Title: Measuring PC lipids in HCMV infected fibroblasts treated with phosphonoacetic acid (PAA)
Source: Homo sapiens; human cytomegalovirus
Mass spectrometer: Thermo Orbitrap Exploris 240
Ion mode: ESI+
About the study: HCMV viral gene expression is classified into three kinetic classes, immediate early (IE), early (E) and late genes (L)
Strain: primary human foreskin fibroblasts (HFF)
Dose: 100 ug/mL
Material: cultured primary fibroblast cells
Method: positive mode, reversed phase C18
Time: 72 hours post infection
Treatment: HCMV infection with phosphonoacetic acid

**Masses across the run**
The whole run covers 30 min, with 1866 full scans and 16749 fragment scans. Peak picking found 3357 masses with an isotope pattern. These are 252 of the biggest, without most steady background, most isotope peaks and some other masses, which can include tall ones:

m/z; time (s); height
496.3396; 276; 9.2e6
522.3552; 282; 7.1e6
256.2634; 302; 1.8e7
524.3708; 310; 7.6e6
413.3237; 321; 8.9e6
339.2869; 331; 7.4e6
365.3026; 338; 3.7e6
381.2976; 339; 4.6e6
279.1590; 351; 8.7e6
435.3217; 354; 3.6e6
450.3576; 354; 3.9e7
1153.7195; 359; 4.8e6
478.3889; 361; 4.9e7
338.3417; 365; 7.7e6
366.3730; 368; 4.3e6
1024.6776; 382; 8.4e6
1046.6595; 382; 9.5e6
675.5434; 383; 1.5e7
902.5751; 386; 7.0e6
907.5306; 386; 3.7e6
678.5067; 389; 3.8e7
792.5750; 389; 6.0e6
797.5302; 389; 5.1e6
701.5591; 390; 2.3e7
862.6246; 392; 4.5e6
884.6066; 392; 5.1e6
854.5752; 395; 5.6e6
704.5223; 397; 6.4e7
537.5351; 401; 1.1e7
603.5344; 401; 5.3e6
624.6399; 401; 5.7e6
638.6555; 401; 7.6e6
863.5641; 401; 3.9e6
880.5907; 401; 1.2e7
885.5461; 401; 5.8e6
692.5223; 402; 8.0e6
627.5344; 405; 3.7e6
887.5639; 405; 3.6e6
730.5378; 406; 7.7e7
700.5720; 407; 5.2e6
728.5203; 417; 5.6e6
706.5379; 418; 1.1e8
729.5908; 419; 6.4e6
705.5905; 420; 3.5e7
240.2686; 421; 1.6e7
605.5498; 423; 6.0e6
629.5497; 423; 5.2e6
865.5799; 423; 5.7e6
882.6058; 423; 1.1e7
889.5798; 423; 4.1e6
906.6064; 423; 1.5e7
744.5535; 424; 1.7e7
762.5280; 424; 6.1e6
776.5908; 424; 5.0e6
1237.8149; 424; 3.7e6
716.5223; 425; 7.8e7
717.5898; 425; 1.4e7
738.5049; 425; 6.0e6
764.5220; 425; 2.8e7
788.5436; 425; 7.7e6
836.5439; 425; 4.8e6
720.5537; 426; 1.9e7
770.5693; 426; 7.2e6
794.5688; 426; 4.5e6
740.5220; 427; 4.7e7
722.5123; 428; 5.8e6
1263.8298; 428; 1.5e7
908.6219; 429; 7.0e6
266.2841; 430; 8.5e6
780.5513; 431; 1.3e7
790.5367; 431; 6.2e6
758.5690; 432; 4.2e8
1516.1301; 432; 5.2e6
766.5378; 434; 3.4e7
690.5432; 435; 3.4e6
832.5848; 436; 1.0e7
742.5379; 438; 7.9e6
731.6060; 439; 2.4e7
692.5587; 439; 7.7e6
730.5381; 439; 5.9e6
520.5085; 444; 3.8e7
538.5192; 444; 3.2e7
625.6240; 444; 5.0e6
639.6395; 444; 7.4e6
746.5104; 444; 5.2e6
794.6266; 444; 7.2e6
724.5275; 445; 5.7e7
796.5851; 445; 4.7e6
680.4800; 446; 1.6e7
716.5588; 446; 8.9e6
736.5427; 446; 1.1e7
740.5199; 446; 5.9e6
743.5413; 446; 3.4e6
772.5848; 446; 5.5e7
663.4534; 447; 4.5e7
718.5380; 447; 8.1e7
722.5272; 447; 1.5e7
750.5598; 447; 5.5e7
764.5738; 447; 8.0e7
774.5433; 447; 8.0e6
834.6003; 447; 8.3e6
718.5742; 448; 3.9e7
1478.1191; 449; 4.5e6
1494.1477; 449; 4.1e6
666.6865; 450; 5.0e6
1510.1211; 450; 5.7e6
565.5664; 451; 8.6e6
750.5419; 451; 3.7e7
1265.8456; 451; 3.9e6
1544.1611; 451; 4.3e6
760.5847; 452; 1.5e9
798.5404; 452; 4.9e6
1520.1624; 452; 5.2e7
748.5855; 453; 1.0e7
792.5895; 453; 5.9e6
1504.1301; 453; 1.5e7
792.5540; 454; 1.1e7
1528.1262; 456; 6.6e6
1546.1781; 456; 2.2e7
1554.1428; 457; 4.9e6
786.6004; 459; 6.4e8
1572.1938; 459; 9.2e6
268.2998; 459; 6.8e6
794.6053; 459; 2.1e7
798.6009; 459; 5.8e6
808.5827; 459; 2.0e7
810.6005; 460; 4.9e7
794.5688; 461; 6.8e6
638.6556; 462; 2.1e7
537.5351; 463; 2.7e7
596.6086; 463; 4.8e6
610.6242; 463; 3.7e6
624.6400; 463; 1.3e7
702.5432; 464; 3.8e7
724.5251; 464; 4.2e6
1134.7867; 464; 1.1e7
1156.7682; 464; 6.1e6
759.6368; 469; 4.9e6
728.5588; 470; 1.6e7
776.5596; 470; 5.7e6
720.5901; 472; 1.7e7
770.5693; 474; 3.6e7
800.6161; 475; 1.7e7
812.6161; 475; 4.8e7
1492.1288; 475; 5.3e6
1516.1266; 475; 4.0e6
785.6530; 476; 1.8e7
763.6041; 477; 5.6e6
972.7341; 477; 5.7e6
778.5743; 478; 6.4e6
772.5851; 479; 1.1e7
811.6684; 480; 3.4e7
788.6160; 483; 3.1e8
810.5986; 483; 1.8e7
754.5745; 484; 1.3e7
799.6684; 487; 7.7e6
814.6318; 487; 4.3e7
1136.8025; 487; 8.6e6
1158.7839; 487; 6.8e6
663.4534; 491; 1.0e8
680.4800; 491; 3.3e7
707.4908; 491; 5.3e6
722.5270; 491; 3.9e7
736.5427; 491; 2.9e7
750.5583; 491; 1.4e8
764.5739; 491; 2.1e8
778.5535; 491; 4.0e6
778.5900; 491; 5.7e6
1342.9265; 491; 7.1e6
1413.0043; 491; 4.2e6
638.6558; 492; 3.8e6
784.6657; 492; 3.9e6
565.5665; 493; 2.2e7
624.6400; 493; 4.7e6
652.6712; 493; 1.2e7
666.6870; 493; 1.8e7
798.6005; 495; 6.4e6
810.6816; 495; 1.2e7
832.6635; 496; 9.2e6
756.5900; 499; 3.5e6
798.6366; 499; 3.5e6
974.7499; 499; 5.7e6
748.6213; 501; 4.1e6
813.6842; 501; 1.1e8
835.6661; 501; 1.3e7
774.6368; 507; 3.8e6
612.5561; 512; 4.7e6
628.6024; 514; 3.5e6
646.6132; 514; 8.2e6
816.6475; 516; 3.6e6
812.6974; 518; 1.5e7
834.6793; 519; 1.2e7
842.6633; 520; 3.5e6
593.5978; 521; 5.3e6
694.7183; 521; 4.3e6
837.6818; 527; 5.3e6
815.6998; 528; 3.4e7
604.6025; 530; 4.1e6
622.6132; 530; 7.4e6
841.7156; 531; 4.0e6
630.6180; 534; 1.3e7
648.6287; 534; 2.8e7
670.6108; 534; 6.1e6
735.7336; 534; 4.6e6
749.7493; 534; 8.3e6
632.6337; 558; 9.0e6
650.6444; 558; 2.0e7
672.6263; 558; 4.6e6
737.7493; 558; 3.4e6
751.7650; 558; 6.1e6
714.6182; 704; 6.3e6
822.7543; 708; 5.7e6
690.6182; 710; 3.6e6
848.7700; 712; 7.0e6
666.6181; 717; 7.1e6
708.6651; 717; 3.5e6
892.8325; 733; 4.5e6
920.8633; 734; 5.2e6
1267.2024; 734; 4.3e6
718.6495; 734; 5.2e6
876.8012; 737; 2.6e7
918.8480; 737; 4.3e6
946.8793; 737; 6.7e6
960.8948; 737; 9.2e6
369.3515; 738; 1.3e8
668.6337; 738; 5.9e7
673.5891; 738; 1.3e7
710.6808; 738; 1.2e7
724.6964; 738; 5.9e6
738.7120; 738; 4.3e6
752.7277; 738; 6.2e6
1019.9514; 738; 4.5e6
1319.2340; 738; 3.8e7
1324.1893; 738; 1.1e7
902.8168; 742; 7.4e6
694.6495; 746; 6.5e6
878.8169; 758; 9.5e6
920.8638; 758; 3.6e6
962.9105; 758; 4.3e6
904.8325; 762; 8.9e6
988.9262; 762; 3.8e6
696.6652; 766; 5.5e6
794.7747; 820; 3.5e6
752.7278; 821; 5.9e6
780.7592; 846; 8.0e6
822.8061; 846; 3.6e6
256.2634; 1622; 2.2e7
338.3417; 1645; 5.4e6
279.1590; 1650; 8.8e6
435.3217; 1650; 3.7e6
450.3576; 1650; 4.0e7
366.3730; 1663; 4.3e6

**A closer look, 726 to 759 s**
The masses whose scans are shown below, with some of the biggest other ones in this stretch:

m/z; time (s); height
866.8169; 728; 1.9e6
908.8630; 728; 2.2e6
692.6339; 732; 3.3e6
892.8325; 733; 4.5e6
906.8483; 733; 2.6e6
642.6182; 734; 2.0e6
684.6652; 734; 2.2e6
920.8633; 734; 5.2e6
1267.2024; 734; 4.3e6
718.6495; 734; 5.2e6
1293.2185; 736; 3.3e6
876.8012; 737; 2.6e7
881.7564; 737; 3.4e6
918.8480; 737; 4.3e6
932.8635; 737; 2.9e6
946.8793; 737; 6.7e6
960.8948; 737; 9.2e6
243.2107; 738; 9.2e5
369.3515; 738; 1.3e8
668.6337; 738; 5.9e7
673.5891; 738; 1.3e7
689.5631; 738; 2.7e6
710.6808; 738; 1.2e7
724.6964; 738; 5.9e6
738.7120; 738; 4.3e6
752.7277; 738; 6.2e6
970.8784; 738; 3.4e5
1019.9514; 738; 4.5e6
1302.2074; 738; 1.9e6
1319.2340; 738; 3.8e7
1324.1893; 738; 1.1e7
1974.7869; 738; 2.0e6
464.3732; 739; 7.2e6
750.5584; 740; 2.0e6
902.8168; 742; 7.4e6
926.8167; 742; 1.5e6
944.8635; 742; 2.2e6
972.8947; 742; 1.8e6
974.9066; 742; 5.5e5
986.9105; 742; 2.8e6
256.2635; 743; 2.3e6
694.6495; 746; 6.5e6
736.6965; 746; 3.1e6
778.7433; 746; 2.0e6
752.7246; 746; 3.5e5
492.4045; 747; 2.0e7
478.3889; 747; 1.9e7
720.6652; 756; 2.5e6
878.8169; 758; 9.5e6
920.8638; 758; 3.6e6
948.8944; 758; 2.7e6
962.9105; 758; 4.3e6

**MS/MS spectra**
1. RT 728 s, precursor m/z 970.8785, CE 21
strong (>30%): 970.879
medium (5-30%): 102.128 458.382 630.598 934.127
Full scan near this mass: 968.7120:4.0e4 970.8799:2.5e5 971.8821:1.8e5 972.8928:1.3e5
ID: Best ion formula, uncertain: C62H116NO6+. A better scan would help confirm this.

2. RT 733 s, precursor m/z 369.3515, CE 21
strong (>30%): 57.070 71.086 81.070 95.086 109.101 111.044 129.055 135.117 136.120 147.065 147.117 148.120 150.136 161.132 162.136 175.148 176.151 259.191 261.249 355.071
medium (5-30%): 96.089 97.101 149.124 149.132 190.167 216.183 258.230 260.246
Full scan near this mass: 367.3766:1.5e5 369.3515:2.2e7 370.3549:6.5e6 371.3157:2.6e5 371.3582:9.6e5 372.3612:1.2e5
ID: Best ion formula, uncertain: C27H45+. Possibly formed in the source. Some main peaks are unassigned, so the spectrum may be mixed.

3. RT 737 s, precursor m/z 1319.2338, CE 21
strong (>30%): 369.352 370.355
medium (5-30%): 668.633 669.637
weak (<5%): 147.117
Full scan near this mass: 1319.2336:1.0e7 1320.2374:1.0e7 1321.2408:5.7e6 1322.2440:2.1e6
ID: A weak lead: CE 18:1, C45H78O2, [2M+NH4]+. Another ion of the same compound would help confirm this. Confidence 0.56.
Annotated peaks:
  147.117: C11H15+
  369.352: C27H45+

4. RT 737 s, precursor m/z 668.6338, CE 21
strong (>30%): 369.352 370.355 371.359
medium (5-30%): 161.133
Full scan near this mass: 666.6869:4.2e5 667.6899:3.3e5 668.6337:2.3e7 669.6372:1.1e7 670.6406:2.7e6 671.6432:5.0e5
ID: Comes out with scan 3, and the two masses fit one molecule, C45H78O2, as [2M+NH4]+ there and [M+NH4]+ here. That would make the ion C45H82NO2+.

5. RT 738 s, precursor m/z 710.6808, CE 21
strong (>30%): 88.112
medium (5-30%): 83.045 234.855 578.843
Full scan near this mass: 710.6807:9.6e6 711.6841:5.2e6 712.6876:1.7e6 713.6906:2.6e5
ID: Best ion formula, uncertain: C48H88NO2+. Confidence 0.62.

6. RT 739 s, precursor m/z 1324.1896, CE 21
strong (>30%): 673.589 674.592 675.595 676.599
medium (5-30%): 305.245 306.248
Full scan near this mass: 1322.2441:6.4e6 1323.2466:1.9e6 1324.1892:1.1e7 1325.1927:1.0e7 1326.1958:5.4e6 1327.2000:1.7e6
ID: Elutes with scan 3, and the two masses fit one molecule, C45H78O2, as [2M+NH4]+ there and [2M+Na]+ here. So this ion is probably C90H156NaO4+.

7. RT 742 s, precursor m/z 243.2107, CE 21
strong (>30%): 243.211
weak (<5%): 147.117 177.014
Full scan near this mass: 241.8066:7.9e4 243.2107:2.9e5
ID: Ion formula C18H27+; adduct and structure open. A better scan would help confirm this. Confidence 0.96.
Annotated peaks:
  147.117: C11H15+ loss of C7H12
  243.211: precursor

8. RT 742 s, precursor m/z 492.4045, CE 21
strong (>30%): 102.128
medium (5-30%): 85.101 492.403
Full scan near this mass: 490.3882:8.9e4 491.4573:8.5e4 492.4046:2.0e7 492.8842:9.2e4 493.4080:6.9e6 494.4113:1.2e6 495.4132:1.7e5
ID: Best ion formula, uncertain: C30H54NO4+. A better scan would help confirm this. Confidence 0.72.
Annotated peaks:
  85.101: C6H13+
  102.128: C6H16N+
  492.403: precursor

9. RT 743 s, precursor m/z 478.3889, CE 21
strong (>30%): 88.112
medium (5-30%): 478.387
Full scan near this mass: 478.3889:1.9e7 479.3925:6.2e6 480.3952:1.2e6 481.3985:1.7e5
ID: Best ion formula, uncertain: C29H52NO4+. Confidence 0.74. Class: Steroids and steroid derivatives.
Annotated peaks:
  88.112: C5H14N+
  478.387: precursor

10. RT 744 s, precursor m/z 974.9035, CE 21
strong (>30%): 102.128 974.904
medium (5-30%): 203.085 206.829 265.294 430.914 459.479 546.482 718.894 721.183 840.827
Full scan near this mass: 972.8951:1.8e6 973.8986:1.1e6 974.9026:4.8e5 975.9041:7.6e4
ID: Best ion formula, uncertain: C62H118NO6+. What was isolated is the M+2 isotope of that ion. Confidence 0.54.

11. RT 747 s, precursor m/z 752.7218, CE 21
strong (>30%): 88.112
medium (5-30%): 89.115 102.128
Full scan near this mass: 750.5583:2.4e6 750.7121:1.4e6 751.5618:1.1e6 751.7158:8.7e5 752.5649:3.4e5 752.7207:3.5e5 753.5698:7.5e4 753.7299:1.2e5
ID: No annotation.

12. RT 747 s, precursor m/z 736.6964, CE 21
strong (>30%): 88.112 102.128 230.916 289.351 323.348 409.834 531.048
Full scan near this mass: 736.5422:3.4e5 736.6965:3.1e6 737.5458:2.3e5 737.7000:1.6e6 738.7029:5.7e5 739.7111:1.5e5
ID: Best ion formula, uncertain: C50H90NO2+. Some main peaks are unassigned, so the spectrum may be mixed.

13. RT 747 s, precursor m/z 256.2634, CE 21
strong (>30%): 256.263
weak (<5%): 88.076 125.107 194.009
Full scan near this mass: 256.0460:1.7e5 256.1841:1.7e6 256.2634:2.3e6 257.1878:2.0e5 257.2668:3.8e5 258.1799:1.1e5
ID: Ion formula C16H34NO+; adduct and structure open. Possibly formed in the source.

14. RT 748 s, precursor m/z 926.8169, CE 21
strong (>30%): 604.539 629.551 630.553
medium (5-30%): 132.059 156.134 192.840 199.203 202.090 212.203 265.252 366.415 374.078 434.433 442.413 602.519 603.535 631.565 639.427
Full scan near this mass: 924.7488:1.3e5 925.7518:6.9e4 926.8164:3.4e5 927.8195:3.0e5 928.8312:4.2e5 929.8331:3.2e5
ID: Ion formula C59H108NO6+; adduct and structure open.

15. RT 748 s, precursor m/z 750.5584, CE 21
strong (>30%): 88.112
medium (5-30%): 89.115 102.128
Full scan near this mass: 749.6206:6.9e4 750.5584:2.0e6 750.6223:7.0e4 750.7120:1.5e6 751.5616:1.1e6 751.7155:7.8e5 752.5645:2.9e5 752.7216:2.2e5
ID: Tentative formulas, best first: C47H77NO4P+, score 0.20.

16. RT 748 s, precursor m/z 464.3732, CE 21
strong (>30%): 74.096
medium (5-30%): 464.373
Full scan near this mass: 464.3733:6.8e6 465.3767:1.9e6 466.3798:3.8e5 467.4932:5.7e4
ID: Best ion formula, uncertain: C28H50NO4+. Confidence 0.78.
Annotated peaks:
  74.096: C4H12N+
  464.373: precursor

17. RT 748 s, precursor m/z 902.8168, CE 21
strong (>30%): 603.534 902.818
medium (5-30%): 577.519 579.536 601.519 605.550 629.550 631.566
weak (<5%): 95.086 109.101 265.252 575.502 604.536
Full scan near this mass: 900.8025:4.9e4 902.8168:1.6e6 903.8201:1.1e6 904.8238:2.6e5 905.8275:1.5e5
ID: Level 3: TG 54:3 | C57H104O6 | [M+NH4]+.
Annotated peaks:
  95.086: C7H11+
  109.101: C8H13+
  265.252: C18H33O+
  575.502: C37H67O4+
  577.519: C37H69O4+
  579.536: C37H71O4+
  601.519: C39H69O4+
  603.534: C39H71O4+
  605.550: C39H73O4+
  629.550: C41H73O4+
  631.566: C41H75O4+
  902.818: precursor

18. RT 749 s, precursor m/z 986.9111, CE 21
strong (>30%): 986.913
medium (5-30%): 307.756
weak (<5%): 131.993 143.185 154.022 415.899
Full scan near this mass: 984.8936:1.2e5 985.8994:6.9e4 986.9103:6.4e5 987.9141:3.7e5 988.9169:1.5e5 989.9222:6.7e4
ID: Best ion formula, uncertain: C63H120NO6+. A better scan would help confirm this.

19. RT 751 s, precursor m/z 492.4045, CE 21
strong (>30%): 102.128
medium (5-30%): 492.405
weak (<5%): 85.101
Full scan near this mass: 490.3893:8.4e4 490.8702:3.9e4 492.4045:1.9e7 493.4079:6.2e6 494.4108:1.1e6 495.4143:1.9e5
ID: Tentatively CCCCCCNC(=O)CCC(C)C1CCC2C3C(O)CC4CC(O)CCC4(C)C3CC(O)C12C (C30H53NO4, [M+H]+). Confidence 0.51.
Chance of each structure for C30H53NO4 [M+H]+:
  51% CCCCCCNC(=O)CCC(C)C1CCC2C3C(O)CC4CC(O)CCC4(C)C3CC(O)C12C
  4% CCCCCCNC(=O)CCC(C)C1CCC2C3C(O)C(O)C4CC(O)CCC4(C)C3CCC12C (in silico)
  45% other
Annotated peaks:
  85.101: C6H13+
  102.128: C6H16N+
  492.405: precursor

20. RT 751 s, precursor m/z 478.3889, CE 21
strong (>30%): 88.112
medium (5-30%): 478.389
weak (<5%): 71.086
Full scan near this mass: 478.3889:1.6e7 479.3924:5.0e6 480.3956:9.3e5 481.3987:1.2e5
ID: Best ion formula, uncertain: C29H52NO4+. Confidence 0.74.
Annotated peaks:
  71.086: C5H11+
  88.112: C5H14N+
  478.389: precursor

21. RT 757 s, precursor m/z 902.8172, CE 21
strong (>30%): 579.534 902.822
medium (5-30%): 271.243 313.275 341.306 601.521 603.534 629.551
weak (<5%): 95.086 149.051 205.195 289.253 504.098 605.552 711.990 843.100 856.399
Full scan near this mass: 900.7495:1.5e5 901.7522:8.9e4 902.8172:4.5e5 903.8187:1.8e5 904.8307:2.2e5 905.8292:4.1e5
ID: [M+NH4]+ of TG 54:3, C57H104O6 (rule-based lipid annotation).
Annotated peaks:
  95.086: C7H11+
  205.195: C15H25+
  271.243: C20H31+
  289.253: C20H33O+
  579.534: C37H71O4+
  601.521: C39H69O4+
  603.534: C39H71O4+
  605.552: C39H73O4+
  629.551: C41H73O4+
  902.822: precursor

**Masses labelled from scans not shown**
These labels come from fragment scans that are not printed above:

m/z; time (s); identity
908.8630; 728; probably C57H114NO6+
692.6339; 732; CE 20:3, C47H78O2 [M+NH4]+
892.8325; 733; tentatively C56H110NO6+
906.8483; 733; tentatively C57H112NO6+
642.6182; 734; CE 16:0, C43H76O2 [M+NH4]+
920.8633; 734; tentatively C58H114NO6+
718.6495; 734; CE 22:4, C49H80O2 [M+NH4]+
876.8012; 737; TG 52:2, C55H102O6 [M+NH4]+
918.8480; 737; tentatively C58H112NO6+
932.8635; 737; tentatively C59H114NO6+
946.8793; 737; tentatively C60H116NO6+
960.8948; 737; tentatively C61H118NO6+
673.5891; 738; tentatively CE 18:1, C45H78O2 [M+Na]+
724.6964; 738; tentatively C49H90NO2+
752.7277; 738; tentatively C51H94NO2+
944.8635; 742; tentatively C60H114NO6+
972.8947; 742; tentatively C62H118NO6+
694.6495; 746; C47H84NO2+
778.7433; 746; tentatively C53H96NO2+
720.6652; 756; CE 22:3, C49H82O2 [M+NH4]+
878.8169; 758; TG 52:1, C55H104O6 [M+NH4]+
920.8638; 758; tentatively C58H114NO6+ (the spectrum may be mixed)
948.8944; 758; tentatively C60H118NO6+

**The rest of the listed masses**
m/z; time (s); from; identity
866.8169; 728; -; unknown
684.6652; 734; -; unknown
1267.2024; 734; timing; probably [2M+NH4]+ of the molecule that gives 642.6182 (CE 16:0)
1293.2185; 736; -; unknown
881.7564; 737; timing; probably [M+Na]+ of the molecule that gives 876.8012 (TG 52:2)
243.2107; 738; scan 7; probably C18H27+
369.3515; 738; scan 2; tentatively C27H45+ (the spectrum may be mixed)
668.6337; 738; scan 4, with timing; probably [M+NH4]+ of the molecule that gives 673.5891 (tentatively CE 18:1)
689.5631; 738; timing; probably [M+K]+ of the molecule that gives 673.5891 (tentatively CE 18:1)
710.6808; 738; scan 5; tentatively C48H88NO2+
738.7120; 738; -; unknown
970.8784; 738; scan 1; tentatively C62H116NO6+
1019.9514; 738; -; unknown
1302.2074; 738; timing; probably [2M+H]+ of the molecule that gives 1319.2340 (tentatively CE 18:1)
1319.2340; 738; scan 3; tentatively CE 18:1, C45H78O2 [2M+NH4]+
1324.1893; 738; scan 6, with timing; probably [2M+Na]+ of the molecule that gives 673.5891 (tentatively CE 18:1)
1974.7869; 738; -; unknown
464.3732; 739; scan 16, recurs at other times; tentatively C28H50NO4+ (perhaps background, or a peak's tail)
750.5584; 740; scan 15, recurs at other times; unknown (perhaps background, or a peak's tail)
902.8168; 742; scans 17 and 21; TG 54:3, C57H104O6 [M+NH4]+
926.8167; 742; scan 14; probably C59H108NO6+
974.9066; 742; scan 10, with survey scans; probably an isotope peak of 972.8947
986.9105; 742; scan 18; tentatively C63H120NO6+
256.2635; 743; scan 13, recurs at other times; probably C16H34NO+ (perhaps background, or a peak's tail)
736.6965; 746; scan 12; tentatively C50H90NO2+ (the spectrum may be mixed)
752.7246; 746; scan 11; unknown
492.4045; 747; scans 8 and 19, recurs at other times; tentatively CCCCCCNC(=O)CCC(C)C1CCC2C3C(O)CC4CC(O)CCC4(C)C3CC(O)C12C, C30H53NO4 [M+H]+ (perhaps background, or a peak's tail)
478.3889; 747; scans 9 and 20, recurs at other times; tentatively C29H52NO4+ (perhaps background, or a peak's tail)
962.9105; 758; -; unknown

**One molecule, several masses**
- At 734 s, 2 masses probably come from one molecule, CE 16:0 (C43H76O2): 642.6182 [M+NH4]+ and 1267.2024 [2M+NH4]+.
- At 737 s, 2 masses probably come from one molecule, TG 52:2 (C55H102O6): 876.8012 [M+NH4]+ and 881.7564 [M+Na]+.
- At 738 s, 4 masses probably come from one molecule, tentatively CE 18:1 (C45H78O2): 673.5891 [M+Na]+, 668.6337 [M+NH4]+, 689.5631 [M+K]+ and 1324.1893 [2M+Na]+.
- At 738 s, 2 masses probably come from one molecule, tentatively CE 18:1 (C45H78O2): 1319.2340 [2M+NH4]+ and 1302.2074 [2M+H]+.